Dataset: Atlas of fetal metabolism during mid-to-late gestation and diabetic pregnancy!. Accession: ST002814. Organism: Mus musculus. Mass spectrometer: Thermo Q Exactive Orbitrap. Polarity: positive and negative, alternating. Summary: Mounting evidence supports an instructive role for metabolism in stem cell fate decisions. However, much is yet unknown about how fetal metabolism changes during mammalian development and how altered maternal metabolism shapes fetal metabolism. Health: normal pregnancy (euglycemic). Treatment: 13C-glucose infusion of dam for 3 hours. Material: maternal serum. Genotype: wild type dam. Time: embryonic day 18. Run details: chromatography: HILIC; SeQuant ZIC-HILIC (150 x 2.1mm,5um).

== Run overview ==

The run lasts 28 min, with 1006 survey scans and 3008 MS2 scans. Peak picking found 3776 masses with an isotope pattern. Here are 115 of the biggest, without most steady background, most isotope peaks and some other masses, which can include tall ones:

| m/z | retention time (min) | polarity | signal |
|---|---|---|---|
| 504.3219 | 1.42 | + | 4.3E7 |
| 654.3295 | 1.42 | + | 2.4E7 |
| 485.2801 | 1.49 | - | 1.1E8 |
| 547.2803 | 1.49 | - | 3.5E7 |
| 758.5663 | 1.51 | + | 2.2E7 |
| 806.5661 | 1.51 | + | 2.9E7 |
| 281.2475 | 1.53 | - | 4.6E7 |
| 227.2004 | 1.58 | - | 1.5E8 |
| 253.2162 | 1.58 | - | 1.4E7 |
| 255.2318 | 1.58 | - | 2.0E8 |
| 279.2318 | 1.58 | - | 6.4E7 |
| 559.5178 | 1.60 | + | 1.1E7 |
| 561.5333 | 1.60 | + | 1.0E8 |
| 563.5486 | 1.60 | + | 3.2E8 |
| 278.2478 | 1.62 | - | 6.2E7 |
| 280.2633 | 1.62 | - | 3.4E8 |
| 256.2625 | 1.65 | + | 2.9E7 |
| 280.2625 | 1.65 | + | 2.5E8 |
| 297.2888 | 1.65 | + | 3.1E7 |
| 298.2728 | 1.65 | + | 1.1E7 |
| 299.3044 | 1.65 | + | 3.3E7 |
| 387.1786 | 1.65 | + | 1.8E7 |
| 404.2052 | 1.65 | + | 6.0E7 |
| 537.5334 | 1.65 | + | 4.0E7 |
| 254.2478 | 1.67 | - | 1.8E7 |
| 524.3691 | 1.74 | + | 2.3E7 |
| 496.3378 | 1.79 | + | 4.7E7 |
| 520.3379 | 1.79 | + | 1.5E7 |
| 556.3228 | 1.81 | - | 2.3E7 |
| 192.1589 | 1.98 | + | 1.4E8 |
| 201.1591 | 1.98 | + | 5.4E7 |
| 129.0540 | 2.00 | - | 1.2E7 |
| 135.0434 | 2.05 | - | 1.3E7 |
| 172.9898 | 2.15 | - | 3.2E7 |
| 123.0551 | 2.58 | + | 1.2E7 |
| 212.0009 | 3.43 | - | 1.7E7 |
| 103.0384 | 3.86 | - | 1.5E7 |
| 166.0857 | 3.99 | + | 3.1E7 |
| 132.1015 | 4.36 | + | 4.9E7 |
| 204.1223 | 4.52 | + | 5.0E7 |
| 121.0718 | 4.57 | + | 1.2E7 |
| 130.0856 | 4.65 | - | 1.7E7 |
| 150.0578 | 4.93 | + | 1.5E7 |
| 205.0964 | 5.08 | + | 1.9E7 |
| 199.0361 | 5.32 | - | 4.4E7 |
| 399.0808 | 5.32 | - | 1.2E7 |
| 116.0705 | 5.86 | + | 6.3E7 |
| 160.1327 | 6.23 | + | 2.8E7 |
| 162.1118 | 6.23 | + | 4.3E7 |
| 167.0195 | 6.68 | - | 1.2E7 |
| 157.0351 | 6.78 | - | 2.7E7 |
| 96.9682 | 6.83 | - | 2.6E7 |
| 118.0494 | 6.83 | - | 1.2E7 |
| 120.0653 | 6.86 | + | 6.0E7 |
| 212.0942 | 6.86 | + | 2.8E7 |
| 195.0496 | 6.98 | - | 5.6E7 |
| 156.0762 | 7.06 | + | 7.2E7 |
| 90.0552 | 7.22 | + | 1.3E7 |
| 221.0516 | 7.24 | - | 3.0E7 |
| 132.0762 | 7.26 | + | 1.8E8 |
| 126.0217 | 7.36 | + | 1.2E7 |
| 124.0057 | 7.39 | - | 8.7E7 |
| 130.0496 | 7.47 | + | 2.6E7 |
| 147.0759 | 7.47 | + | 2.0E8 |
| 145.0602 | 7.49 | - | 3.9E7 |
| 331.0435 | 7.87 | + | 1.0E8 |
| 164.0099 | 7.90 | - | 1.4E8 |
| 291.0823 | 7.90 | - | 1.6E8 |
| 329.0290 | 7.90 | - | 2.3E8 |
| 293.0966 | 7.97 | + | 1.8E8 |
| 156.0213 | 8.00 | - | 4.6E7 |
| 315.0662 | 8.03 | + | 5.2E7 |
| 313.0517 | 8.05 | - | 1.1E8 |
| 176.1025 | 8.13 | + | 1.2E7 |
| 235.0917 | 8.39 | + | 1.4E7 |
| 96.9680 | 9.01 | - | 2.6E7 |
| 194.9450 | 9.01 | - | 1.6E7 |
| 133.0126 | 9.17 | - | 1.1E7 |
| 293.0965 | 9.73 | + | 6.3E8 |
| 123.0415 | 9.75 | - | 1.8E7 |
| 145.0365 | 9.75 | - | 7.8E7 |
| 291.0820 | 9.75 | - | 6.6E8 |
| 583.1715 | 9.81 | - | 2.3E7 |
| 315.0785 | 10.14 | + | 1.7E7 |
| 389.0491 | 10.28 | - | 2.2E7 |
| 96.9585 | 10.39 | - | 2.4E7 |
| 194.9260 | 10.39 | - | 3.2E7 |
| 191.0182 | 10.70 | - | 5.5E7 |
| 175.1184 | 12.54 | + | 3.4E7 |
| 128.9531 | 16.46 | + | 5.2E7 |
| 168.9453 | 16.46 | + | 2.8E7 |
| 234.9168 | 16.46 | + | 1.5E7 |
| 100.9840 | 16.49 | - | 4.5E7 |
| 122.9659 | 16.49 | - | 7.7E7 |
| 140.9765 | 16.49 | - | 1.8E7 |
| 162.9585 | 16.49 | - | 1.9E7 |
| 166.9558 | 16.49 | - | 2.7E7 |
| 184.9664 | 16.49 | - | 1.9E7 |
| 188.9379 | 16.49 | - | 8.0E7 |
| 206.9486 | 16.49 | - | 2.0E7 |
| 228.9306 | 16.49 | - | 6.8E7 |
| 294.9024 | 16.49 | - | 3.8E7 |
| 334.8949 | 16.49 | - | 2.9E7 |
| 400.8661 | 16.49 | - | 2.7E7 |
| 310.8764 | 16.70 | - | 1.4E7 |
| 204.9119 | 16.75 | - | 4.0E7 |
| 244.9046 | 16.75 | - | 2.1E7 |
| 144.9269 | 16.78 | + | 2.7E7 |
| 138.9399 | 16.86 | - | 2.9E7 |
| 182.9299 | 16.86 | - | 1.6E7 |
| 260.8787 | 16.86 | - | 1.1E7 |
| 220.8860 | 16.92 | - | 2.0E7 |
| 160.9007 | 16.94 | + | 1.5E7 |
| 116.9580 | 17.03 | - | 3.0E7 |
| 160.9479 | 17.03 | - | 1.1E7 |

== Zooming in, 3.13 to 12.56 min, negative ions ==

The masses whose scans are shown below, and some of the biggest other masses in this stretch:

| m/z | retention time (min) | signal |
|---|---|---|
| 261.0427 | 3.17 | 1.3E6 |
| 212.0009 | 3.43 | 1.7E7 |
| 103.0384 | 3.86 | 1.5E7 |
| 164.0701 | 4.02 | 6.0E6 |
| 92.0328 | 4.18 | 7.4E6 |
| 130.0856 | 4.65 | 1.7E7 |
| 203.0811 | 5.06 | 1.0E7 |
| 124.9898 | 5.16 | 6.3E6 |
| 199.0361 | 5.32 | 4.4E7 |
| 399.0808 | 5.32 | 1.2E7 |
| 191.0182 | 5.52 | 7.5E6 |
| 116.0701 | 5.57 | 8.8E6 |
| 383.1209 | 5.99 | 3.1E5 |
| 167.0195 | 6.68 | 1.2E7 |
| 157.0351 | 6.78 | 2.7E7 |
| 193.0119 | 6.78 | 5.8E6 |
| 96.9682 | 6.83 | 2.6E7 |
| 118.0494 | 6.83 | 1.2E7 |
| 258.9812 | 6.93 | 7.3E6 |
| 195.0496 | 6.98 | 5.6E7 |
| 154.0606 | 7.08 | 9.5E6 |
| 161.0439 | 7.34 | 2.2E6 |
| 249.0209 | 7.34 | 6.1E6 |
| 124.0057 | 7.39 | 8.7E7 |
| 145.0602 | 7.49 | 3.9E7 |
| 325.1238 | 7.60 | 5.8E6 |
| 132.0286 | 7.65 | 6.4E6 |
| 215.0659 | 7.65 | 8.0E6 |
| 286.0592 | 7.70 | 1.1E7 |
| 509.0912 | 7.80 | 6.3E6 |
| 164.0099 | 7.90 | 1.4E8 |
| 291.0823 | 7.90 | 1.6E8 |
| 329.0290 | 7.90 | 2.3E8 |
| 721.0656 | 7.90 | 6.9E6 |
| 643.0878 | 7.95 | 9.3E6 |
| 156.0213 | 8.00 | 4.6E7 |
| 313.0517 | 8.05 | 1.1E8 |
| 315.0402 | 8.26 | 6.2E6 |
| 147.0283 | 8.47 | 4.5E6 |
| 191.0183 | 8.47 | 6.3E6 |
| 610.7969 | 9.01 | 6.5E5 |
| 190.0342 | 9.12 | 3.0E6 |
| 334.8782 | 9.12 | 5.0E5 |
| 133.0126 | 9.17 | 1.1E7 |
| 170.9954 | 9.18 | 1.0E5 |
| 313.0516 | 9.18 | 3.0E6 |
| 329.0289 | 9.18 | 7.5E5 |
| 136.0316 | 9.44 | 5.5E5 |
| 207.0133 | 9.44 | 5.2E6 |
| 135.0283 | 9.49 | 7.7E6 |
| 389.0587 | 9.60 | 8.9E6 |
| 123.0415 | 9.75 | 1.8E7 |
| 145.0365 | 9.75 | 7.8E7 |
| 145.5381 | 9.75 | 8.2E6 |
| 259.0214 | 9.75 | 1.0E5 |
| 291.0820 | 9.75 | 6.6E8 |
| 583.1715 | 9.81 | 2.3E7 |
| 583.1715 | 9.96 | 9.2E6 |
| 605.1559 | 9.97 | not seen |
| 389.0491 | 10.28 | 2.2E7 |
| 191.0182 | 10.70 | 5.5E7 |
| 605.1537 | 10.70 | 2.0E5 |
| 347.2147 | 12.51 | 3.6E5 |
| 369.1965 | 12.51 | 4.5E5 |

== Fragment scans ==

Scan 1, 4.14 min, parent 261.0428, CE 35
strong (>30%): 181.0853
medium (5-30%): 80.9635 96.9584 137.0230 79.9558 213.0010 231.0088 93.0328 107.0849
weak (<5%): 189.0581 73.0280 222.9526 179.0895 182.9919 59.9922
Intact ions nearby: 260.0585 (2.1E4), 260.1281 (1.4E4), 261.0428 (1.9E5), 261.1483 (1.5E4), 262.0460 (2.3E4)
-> Ion formula probably C10H13O6S-.

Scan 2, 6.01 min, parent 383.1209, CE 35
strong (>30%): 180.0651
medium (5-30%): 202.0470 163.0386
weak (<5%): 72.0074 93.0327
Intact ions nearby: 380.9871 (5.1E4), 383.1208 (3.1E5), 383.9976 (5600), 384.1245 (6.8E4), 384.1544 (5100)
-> Putatively Tyrosine (C9H11NO3, [2M+Na-2H]-): NC(Cc1ccc(O)cc1)C(=O)O Stereochemistry is not determined. Compound class: Organic acids and derivatives / Carboxylic acids and derivatives.

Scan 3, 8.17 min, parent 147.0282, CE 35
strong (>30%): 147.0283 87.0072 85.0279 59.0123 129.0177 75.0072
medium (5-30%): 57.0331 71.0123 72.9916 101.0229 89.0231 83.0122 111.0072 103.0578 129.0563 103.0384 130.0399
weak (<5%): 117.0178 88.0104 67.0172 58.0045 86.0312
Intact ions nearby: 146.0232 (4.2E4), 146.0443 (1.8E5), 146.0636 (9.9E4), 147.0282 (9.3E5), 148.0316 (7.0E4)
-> Composition C5H7O5-; not identified further. Much of the strong signal is not assigned to this ion.

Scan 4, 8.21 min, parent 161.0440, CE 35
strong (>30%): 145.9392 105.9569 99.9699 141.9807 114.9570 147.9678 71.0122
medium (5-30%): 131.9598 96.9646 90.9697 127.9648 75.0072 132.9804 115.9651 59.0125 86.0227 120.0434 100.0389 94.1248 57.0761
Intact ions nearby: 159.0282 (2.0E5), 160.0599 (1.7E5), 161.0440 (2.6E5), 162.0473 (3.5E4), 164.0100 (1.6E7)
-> Ion formula probably C6H9O5-. This scan alone may not settle the call. Much of the strong signal is not assigned to this ion.

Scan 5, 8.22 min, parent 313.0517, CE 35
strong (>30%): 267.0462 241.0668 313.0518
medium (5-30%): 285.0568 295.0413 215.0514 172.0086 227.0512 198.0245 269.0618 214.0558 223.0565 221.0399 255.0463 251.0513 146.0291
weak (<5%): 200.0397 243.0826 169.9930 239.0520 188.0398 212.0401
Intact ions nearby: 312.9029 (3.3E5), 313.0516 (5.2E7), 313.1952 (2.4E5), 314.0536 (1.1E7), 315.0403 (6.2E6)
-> Neutral losses: H2O to 295.0413, CO to 285.0568, CH2O2 to 267.0462, C3H2O3 to 227.0512.

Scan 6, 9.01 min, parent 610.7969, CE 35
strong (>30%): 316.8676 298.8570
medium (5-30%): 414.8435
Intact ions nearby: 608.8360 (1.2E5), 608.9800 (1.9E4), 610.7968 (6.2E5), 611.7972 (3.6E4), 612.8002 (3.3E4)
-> Reads as inorganic or metal-containing ion. Confidence 0.80.

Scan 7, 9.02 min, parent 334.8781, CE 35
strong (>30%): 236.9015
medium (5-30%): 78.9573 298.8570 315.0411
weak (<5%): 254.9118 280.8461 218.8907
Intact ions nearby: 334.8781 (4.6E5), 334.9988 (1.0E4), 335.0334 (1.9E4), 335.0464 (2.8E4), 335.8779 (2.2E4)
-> Reads as inorganic or metal-containing ion. Confidence 0.80.

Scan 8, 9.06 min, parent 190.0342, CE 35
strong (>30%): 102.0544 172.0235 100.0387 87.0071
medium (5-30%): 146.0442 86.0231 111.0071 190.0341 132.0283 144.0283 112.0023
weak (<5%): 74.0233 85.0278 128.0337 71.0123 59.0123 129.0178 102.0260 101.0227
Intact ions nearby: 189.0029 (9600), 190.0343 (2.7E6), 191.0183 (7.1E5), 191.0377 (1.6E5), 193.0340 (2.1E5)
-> Ion formula probably C6H8NO6-. This spectrum alone may not be enough to confirm it. Much of the strong signal is not assigned to this ion.

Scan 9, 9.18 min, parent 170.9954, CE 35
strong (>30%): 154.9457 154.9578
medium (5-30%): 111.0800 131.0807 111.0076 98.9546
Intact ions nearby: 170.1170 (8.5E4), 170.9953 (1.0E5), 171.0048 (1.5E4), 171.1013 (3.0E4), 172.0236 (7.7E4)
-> Reads as inorganic or metal-containing ion. This scan alone may not settle the call. Confidence 0.78. The spectrum may be mixed.

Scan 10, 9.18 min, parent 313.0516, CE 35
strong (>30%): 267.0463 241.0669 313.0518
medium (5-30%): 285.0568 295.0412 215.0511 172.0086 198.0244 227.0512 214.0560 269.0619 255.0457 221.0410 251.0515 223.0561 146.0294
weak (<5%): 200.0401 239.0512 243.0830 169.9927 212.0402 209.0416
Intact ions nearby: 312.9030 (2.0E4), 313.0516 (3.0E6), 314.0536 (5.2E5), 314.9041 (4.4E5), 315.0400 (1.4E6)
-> Precursor ion composition C8H13N2O11-; no structure assigned.

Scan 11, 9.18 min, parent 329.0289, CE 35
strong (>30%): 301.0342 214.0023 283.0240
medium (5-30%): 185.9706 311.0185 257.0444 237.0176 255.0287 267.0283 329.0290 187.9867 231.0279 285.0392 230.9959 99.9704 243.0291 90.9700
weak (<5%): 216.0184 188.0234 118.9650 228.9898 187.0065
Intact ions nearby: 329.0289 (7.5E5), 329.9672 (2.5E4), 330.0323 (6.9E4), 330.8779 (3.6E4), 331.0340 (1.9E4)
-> Ion formula probably C16H9O8-. This spectrum alone may not be enough to confirm it. Confidence 0.65.

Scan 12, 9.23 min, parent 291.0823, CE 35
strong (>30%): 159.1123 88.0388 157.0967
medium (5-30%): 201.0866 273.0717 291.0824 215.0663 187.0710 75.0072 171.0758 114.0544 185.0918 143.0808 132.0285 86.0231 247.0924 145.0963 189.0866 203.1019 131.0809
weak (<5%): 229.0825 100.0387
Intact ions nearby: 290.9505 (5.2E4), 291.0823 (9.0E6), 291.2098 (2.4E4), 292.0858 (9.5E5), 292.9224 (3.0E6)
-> Fragments: 273.0717 C10H13N2O7-, 247.0924 C9H15N2O6-, 229.0825 C9H13N2O5-, 215.0663 C8H11N2O5-. Best structure, with high confidence: EDTA, O=C(O)CN(CCN(CC(=O)O)CC(=O)O)CC(=O)O (C10H16N2O8, [M-H]-).

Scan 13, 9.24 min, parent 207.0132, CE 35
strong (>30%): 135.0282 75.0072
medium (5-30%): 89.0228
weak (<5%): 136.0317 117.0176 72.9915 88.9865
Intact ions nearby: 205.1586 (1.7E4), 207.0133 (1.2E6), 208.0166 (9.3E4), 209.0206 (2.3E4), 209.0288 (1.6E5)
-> Ion formula probably C6H7O8-. This scan alone may not settle the call. Much of the strong signal is not assigned to this ion.

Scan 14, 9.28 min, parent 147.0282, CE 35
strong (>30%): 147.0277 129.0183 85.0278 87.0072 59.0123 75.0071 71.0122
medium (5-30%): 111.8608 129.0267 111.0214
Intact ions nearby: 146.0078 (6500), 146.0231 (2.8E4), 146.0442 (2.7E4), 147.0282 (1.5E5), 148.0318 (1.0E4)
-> Neutral losses: H2O to 129.0183, C2H4O2 to 87.0072.

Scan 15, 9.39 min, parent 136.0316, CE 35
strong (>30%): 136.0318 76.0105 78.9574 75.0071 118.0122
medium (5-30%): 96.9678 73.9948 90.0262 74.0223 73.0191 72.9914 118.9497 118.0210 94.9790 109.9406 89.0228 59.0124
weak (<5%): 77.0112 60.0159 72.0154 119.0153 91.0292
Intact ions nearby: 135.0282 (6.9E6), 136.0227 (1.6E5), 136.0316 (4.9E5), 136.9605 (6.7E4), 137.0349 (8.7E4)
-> Neutral losses: CH2O2 to 90.0262, C2H4O2 to 76.0105.

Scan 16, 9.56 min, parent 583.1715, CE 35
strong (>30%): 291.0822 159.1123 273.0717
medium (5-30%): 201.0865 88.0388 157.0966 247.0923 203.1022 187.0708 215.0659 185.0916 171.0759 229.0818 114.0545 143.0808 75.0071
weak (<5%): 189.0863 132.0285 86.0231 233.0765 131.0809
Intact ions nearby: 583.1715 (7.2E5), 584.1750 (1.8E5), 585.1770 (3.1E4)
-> This mass peaks at the same time as that of scan 12, and the two masses fit one molecule, C10H16N2O8, as [M-H]- there and [2M-H]- here. So this ion is probably C20H31N4O16-.

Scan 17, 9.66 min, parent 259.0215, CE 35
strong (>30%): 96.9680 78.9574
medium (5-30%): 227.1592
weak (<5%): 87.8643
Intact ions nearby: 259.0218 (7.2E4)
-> C6H12O9P-; most likely C6H13O9P as [M-H]-. No structure assigned. Much of the strong signal is not assigned to this ion.

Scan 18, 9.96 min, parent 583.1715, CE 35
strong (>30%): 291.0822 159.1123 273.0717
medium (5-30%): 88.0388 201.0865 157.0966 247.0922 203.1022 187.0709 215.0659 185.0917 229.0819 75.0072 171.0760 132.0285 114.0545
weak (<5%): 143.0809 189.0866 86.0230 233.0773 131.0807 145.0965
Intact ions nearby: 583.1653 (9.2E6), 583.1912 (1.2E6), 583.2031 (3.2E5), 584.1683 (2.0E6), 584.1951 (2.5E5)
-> Composition C20H31N4O16-; not identified further. Confidence 0.96. Likely class: Carboxylic acids and derivatives.

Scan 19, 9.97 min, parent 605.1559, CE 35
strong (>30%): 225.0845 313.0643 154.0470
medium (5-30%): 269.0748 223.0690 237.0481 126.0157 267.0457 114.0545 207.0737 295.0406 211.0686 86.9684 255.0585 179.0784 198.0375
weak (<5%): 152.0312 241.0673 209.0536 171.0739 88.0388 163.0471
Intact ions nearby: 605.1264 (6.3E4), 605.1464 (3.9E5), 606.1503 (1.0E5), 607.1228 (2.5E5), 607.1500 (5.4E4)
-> Ion formula probably C20H30N4NaO16-. Another ion of the same compound would help confirm this. Confidence 0.79.

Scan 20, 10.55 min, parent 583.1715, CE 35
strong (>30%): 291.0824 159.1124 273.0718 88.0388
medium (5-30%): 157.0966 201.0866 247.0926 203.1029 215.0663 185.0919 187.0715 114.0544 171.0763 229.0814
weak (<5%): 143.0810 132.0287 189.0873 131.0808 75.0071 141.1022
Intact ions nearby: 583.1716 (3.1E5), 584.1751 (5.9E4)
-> This mass peaks at the same time as that of scan 12, and the two masses fit one molecule, C10H16N2O8, as [M-H]- there and [2M-H]- here. That would make the ion C20H31N4O16-.

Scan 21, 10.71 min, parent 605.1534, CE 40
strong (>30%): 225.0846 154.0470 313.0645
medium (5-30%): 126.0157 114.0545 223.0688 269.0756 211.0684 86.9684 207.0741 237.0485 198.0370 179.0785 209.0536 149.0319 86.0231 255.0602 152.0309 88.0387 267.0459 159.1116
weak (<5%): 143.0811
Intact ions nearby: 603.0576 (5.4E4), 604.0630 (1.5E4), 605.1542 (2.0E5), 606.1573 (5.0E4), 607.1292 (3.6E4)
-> Ion formula probably C20H30N4NaO16-. Another ion of the same compound would help confirm this. Confidence 0.87.

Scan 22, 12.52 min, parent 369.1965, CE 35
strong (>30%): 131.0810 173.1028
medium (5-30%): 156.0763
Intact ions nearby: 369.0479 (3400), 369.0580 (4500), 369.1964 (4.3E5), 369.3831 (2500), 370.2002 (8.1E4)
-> Composition C12H26N8NaO4-; not identified further. Another ion of the same compound would help confirm this. Confidence 0.98.

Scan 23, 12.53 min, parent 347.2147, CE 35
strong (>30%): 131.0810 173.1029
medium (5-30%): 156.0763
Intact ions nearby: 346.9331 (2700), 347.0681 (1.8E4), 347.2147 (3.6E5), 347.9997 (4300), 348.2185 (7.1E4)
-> Composition C12H27N8O4-; not identified further. Confidence 1.00. Likely class: Carboxylic acids and derivatives.

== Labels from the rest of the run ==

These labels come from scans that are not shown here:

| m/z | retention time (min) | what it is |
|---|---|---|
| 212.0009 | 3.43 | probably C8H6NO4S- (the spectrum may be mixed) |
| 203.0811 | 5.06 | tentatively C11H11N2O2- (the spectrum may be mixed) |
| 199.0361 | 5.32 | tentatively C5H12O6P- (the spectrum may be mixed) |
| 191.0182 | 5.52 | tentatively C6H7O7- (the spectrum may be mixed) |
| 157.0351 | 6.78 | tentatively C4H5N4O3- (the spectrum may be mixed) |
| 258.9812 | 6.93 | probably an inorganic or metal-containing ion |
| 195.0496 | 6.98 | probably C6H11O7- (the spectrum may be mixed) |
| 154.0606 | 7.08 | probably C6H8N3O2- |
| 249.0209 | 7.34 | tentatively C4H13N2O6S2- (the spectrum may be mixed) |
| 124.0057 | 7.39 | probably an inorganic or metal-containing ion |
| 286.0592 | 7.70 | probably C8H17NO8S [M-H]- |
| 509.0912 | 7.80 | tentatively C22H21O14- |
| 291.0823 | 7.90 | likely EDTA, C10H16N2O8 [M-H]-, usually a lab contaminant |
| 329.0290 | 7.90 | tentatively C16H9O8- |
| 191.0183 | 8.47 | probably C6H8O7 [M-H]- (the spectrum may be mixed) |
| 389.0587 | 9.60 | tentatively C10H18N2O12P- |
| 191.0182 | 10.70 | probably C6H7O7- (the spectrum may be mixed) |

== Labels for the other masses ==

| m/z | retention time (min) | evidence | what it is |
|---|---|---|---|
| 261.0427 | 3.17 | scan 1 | tentatively C10H13O6S- |
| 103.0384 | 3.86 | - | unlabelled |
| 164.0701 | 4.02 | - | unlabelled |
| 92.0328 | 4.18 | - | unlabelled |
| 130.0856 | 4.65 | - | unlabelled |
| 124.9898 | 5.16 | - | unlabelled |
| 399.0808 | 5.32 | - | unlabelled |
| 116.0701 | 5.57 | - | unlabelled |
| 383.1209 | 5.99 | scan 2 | putatively Tyrosine, C9H11NO3 [2M+Na-2H]- |
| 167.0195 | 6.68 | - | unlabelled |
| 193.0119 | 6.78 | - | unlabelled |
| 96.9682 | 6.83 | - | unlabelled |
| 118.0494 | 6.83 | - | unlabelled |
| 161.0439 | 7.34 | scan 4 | tentatively C6H9O5- (the spectrum may be mixed) |
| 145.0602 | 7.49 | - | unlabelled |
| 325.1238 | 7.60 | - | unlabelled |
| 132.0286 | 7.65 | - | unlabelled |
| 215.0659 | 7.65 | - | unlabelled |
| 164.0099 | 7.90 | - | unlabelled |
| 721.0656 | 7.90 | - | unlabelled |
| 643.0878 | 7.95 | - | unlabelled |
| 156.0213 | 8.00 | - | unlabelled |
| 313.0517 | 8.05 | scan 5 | unlabelled |
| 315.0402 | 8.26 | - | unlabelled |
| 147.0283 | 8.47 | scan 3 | probably C5H7O5- (the spectrum may be mixed) |
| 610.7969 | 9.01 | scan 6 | probably an inorganic or metal-containing ion |
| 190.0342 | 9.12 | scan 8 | tentatively C6H8NO6- (the spectrum may be mixed) |
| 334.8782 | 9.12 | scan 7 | probably an inorganic or metal-containing ion |
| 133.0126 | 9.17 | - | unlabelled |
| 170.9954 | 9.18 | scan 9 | probably an inorganic or metal-containing ion |
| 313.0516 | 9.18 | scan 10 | C8H13N2O11- |
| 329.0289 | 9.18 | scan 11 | tentatively C16H9O8- |
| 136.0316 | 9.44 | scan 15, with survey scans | probably an isotope peak of 135.0283 |
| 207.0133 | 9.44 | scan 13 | tentatively C6H7O8- (the spectrum may be mixed) |
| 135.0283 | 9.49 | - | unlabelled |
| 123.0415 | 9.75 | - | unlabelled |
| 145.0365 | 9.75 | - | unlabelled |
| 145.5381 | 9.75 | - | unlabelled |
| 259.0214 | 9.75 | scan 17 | probably C6H13O9P [M-H]- (the spectrum may be mixed) |
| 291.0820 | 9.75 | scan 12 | likely EDTA, C10H16N2O8 [M-H]-, usually a lab contaminant |
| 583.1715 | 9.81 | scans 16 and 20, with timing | probably [2M-H]- of the molecule that gives 291.0820 (likely EDTA), usually a lab contaminant |
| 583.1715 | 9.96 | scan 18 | C20H31N4O16- |
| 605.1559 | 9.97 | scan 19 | tentatively C20H30N4NaO16- (not in the survey scan, so doubtful) |
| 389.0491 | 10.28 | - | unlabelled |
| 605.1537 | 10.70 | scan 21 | tentatively C20H30N4NaO16- |
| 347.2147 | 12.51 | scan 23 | C12H27N8O4- |
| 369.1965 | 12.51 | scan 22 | probably C12H26N8NaO4- |

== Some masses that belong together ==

- At 9.75 min, 2 masses probably come from one molecule, likely EDTA (C10H16N2O8), usually a lab contaminant: 291.0820 [M-H]- and 583.1715 [2M-H]-.